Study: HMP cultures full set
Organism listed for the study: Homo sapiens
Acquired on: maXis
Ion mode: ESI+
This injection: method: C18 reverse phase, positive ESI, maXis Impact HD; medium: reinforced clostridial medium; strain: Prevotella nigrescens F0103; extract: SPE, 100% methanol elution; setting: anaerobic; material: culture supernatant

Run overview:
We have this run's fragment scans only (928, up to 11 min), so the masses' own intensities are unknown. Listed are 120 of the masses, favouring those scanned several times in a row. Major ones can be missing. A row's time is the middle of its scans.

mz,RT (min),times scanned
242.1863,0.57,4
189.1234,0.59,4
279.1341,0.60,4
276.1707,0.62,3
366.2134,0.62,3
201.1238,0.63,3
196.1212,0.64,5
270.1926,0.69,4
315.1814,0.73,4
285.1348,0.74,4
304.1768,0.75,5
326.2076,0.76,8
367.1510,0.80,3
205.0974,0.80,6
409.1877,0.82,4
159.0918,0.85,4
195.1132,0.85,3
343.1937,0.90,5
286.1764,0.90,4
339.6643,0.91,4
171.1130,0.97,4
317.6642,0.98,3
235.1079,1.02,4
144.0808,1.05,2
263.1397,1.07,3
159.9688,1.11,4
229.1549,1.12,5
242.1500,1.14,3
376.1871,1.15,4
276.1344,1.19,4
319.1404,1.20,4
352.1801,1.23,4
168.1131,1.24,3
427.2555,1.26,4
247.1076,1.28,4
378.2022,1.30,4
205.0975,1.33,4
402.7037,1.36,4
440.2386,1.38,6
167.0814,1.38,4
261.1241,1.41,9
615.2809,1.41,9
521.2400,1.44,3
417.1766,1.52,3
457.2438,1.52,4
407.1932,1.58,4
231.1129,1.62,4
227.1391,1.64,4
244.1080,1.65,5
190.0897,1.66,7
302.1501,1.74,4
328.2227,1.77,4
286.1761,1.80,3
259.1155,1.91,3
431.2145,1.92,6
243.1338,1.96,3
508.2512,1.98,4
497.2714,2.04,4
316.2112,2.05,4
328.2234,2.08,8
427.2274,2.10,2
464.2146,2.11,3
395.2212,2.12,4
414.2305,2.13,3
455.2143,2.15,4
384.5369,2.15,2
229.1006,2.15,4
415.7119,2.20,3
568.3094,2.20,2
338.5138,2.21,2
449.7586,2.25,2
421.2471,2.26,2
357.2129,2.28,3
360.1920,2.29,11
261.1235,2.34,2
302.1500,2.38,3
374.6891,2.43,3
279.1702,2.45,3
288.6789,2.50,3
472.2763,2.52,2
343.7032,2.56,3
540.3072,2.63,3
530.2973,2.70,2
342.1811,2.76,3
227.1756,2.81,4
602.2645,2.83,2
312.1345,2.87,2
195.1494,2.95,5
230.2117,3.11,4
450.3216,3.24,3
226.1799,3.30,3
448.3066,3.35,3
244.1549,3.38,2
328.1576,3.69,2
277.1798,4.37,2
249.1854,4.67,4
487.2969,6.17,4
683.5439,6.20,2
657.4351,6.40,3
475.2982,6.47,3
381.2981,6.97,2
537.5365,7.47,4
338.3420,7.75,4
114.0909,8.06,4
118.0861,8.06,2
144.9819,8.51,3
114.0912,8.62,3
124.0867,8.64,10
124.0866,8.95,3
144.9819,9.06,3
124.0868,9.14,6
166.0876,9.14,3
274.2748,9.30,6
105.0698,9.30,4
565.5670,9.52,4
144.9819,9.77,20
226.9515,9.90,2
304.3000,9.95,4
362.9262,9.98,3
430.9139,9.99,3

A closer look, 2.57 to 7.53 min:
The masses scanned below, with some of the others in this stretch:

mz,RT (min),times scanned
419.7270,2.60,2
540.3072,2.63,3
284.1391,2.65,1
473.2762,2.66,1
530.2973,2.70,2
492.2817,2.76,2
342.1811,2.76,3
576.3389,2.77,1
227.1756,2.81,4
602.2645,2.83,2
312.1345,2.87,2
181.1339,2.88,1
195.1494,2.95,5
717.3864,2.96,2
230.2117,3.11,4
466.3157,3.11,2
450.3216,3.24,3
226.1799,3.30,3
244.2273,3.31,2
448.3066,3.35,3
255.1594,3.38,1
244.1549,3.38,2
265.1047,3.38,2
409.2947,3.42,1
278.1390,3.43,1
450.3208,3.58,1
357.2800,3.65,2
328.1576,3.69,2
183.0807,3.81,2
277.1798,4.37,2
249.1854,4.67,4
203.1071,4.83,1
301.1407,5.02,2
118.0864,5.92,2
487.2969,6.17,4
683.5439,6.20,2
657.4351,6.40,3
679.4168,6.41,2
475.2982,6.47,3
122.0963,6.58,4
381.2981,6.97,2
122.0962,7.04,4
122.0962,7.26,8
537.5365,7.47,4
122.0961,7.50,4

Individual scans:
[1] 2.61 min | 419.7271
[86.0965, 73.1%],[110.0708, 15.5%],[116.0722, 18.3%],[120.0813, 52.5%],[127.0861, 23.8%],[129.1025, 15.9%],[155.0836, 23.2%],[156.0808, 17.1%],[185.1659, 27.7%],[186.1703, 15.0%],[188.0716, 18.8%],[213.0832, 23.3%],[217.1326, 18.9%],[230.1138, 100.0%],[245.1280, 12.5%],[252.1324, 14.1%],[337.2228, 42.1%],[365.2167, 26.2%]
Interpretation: Small ions: 156.0808 C11H10N+, 86.0965 C5H12N+. Often a marker: 86.0965 (leucine or isoleucine immonium); isomers are possible. No confident formula. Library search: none.

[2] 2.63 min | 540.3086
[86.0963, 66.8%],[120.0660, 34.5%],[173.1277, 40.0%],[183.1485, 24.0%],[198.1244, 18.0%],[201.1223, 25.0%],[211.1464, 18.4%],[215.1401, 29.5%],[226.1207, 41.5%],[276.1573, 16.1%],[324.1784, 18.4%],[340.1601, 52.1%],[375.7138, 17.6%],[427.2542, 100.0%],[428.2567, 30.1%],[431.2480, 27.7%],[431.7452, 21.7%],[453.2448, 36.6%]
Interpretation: Small ions: 86.0963 C5H12N+. Often a marker: 86.0963 (leucine or isoleucine immonium); isomers are possible. No confident formula. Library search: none.

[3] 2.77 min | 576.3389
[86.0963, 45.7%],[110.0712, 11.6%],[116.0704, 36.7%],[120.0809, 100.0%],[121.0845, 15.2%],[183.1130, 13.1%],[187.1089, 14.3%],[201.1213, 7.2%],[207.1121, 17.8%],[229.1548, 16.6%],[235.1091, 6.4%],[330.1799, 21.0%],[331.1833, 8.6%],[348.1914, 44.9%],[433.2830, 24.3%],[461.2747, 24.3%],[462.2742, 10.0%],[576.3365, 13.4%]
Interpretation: Ion C29H46N5O7+, likely [M+H]+ of C29H45N5O7; structure open. Confidence 0.95. Class: Polypeptides.
Possible structures for C29H45N5O7 [M+H]+ (probability):
CCC(C)C(NC(=O)C(CC(C)C)NC(=O)C(CO)NC(=O)C(N)Cc1ccccc1)C(=O)N1CCCC1C(=O)O (in silico) 0.06
CCC(C)C(NC(=O)C(N)Cc1ccccc1)C(=O)NC(CO)C(=O)NC(C(=O)N1CCCC1C(=O)O)C(C)CC (in silico) 0.04
none of these 0.90
Annotated peaks:
86.0963: C5H12N+
110.0712: C5H8N3+
116.0704: C5H10NO2+
183.1130: C9H15N2O2+
187.1089: C11H13N3+•
207.1121: C11H15N2O2+
229.1548: C11H21N2O3+
235.1091: C12H15N2O3+
330.1799: C18H24N3O3+
348.1914: C18H26N3O4+
461.2747: C24H37N4O5+
462.2742: C28H36N3O3+
576.3365: C29H46N5O7+ precursor

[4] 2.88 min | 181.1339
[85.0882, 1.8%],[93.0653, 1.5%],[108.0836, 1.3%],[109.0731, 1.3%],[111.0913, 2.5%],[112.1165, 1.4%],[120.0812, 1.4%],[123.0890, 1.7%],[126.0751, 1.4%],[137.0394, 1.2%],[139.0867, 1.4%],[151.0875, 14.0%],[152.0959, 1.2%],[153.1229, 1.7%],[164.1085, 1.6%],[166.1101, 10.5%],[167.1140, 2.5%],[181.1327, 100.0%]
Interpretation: Ion C10H17N2O+, likely [M+H]+ of C10H16N2O; structure open. Confidence 0.93.
Possible structures for C10H16N2O [M+H]+ (probability):
5-sec-Butyl-3-methoxy-2-methylpyrazine, CCC(C)c1cnc(C)c(OC)n1 0.08
5-Isobutyl-3-methoxy-2-methylpyrazine, COc1nc(CC(C)C)cnc1C 0.05
2-methoxy-5,6-dimethyl-3-propan-2-ylpyrazine, COc1nc(C)c(C)nc1C(C)C 0.03
none of these 0.84
Annotated peaks:
111.0913: C6H11N2+ (C4H6O lost)
139.0867: C7H11N2O+ (C3H6 lost)
151.0875: C8H11N2O+ (C2H6 lost)
166.1101: C9H14N2O+•
181.1327: C10H17N2O+ precursor

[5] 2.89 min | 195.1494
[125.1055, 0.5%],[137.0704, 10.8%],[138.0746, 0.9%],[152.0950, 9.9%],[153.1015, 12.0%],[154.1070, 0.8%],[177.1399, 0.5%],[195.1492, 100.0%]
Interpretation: Composition C11H19N2O+; not identified further. Confidence 1.00.
Annotated peaks:
137.0704: C7H9N2O+ (C4H10 lost)
152.0950: C8H12N2O+•
153.1015: C8H13N2O+ (C3H6 lost)
195.1492: C11H19N2O+ precursor

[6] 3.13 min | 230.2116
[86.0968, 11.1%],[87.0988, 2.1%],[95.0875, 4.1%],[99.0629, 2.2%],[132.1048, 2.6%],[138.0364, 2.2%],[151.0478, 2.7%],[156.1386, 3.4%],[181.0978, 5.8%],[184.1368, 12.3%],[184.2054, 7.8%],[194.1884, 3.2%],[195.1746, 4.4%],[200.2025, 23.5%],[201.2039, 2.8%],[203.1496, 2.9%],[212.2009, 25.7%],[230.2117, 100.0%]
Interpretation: Composition C13H28NO2+; not identified further. A better scan would help confirm this.

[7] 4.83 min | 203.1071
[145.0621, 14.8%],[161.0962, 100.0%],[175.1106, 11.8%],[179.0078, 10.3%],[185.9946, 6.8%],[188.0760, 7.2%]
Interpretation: Ion C13H15O2+, likely [M+H]+ of C13H14O2; structure open. Confidence 0.95.
Annotated peaks:
161.0962: C11H13O+ (C2H2O lost)
175.1106: C12H15O+ (CO lost)

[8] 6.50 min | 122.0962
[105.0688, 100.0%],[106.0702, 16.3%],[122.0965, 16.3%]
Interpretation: Composition C8H12N+; not identified further. Confidence 0.92.
Annotated peaks:
105.0688: C8H9+ (NH3 lost)
122.0965: C8H12N+ precursor

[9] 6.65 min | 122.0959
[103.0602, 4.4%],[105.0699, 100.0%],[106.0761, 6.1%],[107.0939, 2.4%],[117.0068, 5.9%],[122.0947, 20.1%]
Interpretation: Composition C8H12N+; not identified further. Confidence 1.00.
Annotated peaks:
105.0699: C8H9+ (NH3 lost)

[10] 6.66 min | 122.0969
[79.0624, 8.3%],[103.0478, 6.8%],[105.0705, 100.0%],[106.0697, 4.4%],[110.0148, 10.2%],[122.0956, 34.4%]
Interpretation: Composition C8H12N+; not identified further. Confidence 1.00. Class: Benzene and substituted derivatives.
Annotated peaks:
105.0705: C8H9+ (NH3 lost)
122.0956: C8H12N+ precursor

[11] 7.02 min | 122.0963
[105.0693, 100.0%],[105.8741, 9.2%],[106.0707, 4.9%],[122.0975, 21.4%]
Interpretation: Composition C8H12N+; not identified further. Confidence 1.00.
Annotated peaks:
105.0693: C8H9+ (NH3 lost)
122.0975: C8H12N+ precursor

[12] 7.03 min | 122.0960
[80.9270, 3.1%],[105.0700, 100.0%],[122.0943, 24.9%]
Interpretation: Composition C8H12N+; not identified further. Confidence 0.99. Class: Benzene and substituted derivatives.
Annotated peaks:
105.0700: C8H9+ (NH3 lost)

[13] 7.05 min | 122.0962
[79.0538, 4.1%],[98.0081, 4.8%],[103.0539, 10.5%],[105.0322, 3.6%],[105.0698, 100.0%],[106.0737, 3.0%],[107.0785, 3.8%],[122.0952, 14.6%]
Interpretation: Composition C8H12N+; not identified further. Confidence 1.00. Class: Benzene and substituted derivatives.
Annotated peaks:
79.0538: C6H7+ (C2H5N lost)
105.0698: C8H9+ (NH3 lost)
122.0952: C8H12N+ precursor

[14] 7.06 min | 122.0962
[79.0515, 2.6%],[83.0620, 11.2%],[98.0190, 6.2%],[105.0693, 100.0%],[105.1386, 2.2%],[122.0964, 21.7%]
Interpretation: Composition C8H12N+; not identified further. Confidence 1.00.
Annotated peaks:
105.0693: C8H9+ (NH3 lost)
122.0964: C8H12N+ precursor

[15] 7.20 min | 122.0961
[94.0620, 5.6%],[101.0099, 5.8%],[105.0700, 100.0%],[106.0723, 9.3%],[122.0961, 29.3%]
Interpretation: Composition C8H12N+; not identified further. Confidence 1.00.
Annotated peaks:
105.0700: C8H9+ (NH3 lost)
122.0961: C8H12N+ precursor

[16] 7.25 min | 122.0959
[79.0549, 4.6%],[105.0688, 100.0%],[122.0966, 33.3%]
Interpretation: Composition C8H12N+; not identified further. Confidence 1.00. Class: Benzene and substituted derivatives.
Annotated peaks:
79.0549: C6H7+ (C2H5N lost)
105.0688: C8H9+ (NH3 lost)
122.0966: C8H12N+ precursor

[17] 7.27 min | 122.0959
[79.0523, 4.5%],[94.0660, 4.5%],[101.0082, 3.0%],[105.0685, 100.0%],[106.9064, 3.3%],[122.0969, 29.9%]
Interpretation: Composition C8H12N+; not identified further. Confidence 1.00.
Annotated peaks:
94.0660: C6H8N+ (C2H4 lost)
105.0685: C8H9+ (NH3 lost)
122.0969: C8H12N+ precursor

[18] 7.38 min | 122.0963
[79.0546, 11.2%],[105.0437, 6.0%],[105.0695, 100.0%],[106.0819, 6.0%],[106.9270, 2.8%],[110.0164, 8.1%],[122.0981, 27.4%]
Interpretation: Composition C8H12N+; not identified further. Confidence 1.00. Class: Benzene and substituted derivatives.
Annotated peaks:
79.0546: C6H7+ (C2H5N lost)
105.0695: C8H9+ (NH3 lost)

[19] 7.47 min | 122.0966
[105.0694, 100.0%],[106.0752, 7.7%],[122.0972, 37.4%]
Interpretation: Composition C8H12N+; not identified further. Confidence 0.99. Class: Benzene and substituted derivatives.
Annotated peaks:
105.0694: C8H9+ (NH3 lost)
122.0972: C8H12N+ precursor

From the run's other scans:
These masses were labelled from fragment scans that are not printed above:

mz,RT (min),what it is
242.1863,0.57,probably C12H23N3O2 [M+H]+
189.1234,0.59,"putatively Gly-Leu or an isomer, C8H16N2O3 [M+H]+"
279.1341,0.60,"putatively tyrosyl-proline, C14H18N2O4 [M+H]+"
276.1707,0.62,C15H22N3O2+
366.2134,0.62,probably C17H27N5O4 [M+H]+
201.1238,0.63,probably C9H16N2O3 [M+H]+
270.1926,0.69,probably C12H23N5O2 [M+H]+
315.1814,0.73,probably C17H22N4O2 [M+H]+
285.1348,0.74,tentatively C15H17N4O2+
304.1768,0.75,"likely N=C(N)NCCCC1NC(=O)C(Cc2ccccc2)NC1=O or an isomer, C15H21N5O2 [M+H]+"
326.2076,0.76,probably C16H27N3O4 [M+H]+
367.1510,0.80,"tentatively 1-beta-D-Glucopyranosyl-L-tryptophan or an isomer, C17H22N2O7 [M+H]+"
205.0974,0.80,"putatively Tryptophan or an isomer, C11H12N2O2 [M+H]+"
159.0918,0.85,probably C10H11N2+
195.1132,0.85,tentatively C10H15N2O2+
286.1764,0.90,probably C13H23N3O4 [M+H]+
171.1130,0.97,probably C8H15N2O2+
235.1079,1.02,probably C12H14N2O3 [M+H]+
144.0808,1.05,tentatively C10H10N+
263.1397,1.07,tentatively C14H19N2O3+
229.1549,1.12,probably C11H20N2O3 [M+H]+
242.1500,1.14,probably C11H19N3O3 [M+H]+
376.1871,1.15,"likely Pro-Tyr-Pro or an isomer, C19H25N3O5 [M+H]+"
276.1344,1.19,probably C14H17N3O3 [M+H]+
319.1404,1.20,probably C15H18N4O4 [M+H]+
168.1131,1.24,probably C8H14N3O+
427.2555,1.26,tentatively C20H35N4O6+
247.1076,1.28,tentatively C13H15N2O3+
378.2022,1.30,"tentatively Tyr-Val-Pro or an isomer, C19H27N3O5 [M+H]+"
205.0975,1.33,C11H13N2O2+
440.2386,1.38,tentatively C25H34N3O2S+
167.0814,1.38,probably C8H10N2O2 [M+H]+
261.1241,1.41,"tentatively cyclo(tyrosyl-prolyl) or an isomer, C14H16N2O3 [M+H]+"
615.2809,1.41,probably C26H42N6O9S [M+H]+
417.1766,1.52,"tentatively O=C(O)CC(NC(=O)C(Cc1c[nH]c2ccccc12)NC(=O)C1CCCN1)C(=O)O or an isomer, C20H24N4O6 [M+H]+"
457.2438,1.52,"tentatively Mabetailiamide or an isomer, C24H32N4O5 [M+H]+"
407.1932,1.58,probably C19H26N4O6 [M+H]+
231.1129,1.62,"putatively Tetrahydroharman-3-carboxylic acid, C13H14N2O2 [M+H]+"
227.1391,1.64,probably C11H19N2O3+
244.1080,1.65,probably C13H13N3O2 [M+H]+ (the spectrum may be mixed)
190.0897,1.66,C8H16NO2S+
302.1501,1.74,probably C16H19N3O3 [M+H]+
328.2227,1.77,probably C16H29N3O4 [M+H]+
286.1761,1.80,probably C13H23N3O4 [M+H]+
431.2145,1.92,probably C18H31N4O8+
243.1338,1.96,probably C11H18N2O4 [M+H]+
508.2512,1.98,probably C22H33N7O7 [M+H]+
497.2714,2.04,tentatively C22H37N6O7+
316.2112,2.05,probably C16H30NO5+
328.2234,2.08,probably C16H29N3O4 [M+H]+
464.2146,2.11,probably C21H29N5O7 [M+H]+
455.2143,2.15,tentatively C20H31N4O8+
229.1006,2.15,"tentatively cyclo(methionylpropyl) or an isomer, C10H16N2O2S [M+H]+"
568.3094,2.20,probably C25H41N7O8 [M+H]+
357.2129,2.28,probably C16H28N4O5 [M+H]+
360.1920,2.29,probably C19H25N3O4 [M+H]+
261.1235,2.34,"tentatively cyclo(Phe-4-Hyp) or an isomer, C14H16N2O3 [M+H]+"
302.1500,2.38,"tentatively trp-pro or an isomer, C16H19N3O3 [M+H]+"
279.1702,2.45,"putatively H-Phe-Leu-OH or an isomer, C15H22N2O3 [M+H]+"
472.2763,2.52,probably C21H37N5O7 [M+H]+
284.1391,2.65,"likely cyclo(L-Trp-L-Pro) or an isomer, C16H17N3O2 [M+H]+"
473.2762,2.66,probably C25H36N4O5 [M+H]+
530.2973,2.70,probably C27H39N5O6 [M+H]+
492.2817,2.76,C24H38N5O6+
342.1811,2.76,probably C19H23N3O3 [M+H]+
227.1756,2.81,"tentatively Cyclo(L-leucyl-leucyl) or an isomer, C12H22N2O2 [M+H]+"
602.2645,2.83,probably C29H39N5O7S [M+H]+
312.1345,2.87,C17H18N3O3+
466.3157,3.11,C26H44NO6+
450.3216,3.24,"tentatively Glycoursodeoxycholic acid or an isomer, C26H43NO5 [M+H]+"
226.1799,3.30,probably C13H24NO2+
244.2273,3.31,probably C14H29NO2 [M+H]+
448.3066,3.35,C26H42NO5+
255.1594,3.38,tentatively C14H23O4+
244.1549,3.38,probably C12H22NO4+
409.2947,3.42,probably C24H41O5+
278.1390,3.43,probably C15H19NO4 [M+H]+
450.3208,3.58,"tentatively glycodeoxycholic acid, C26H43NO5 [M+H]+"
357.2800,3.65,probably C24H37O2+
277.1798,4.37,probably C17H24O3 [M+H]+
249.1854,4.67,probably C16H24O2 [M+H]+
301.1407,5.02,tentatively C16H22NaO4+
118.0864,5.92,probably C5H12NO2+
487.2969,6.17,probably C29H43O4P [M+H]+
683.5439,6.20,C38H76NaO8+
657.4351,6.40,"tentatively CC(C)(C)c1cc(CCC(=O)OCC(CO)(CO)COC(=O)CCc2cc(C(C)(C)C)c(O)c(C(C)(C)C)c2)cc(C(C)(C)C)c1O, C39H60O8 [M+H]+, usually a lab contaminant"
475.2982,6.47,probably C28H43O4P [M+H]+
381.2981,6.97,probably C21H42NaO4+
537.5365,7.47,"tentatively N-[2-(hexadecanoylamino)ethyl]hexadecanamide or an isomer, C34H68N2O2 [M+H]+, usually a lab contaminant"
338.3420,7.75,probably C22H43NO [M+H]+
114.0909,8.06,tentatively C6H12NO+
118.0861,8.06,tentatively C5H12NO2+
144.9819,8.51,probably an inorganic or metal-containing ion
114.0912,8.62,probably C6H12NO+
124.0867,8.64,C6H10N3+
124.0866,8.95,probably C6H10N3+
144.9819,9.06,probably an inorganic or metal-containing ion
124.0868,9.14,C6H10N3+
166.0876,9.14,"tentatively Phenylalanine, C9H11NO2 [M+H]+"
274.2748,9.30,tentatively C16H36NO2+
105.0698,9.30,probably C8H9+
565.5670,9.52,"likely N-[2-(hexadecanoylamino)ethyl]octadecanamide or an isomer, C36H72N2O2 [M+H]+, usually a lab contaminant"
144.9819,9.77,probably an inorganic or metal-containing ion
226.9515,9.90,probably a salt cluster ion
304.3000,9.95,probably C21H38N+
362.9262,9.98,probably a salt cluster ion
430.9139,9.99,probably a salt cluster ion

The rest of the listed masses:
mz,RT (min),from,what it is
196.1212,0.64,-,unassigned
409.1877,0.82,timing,probably [2M+H]+ of the molecule that gives 205.0974 (putatively Tryptophan or an isomer)
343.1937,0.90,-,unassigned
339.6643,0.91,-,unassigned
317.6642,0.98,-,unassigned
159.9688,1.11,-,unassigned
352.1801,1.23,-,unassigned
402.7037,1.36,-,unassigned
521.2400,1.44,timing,probably [2M+H]+ of the molecule that gives 261.1241 (tentatively cyclo(tyrosyl-prolyl) or an isomer)
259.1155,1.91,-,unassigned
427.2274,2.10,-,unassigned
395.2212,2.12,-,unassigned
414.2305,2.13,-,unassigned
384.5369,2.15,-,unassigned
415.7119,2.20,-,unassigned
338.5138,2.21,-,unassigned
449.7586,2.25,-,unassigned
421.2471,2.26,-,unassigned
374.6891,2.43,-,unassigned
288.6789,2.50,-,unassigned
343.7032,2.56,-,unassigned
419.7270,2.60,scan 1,unassigned
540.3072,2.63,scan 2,unassigned
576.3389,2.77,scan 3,probably C29H45N5O7 [M+H]+
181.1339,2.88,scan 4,probably C10H16N2O [M+H]+
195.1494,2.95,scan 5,C11H19N2O+
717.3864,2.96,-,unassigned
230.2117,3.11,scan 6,probably C13H28NO2+
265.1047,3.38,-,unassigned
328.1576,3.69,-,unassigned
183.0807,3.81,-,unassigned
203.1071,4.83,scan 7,probably C13H14O2 [M+H]+
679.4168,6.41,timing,"probably [M+Na]+ of the molecule that gives 657.4351 (C39H60O8), usually a lab contaminant"
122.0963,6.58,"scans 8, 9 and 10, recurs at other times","C8H12N+ (perhaps background, or a peak's tail)"
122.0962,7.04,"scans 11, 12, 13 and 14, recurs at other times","C8H12N+ (perhaps background, or a peak's tail)"
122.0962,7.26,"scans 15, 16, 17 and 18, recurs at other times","C8H12N+ (perhaps background, or a peak's tail)"
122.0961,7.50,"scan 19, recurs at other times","C8H12N+ (perhaps background, or a peak's tail)"

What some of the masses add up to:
- At 0.80 min, 2 masses probably come from one molecule, putatively Tryptophan or an isomer (C11H12N2O2): 205.0974 [M+H]+ and 409.1877 [2M+H]+.
- At 1.41 min, 2 masses probably come from one molecule, tentatively cyclo(tyrosyl-prolyl) or an isomer (C14H16N2O3): 261.1241 [M+H]+ and 521.2400 [2M+H]+.
- At 6.40 min, 2 masses probably come from one molecule, tentatively CC(C)(C)c1cc(CCC(=O)OCC(CO)(CO)COC(=O)CCc2cc(C(C)(C)C)c(O)c(C(C)(C)C)c2)cc(C(C)(C)C)c1O (C39H60O8), usually a lab contaminant: 657.4351 [M+H]+ and 679.4168 [M+Na]+.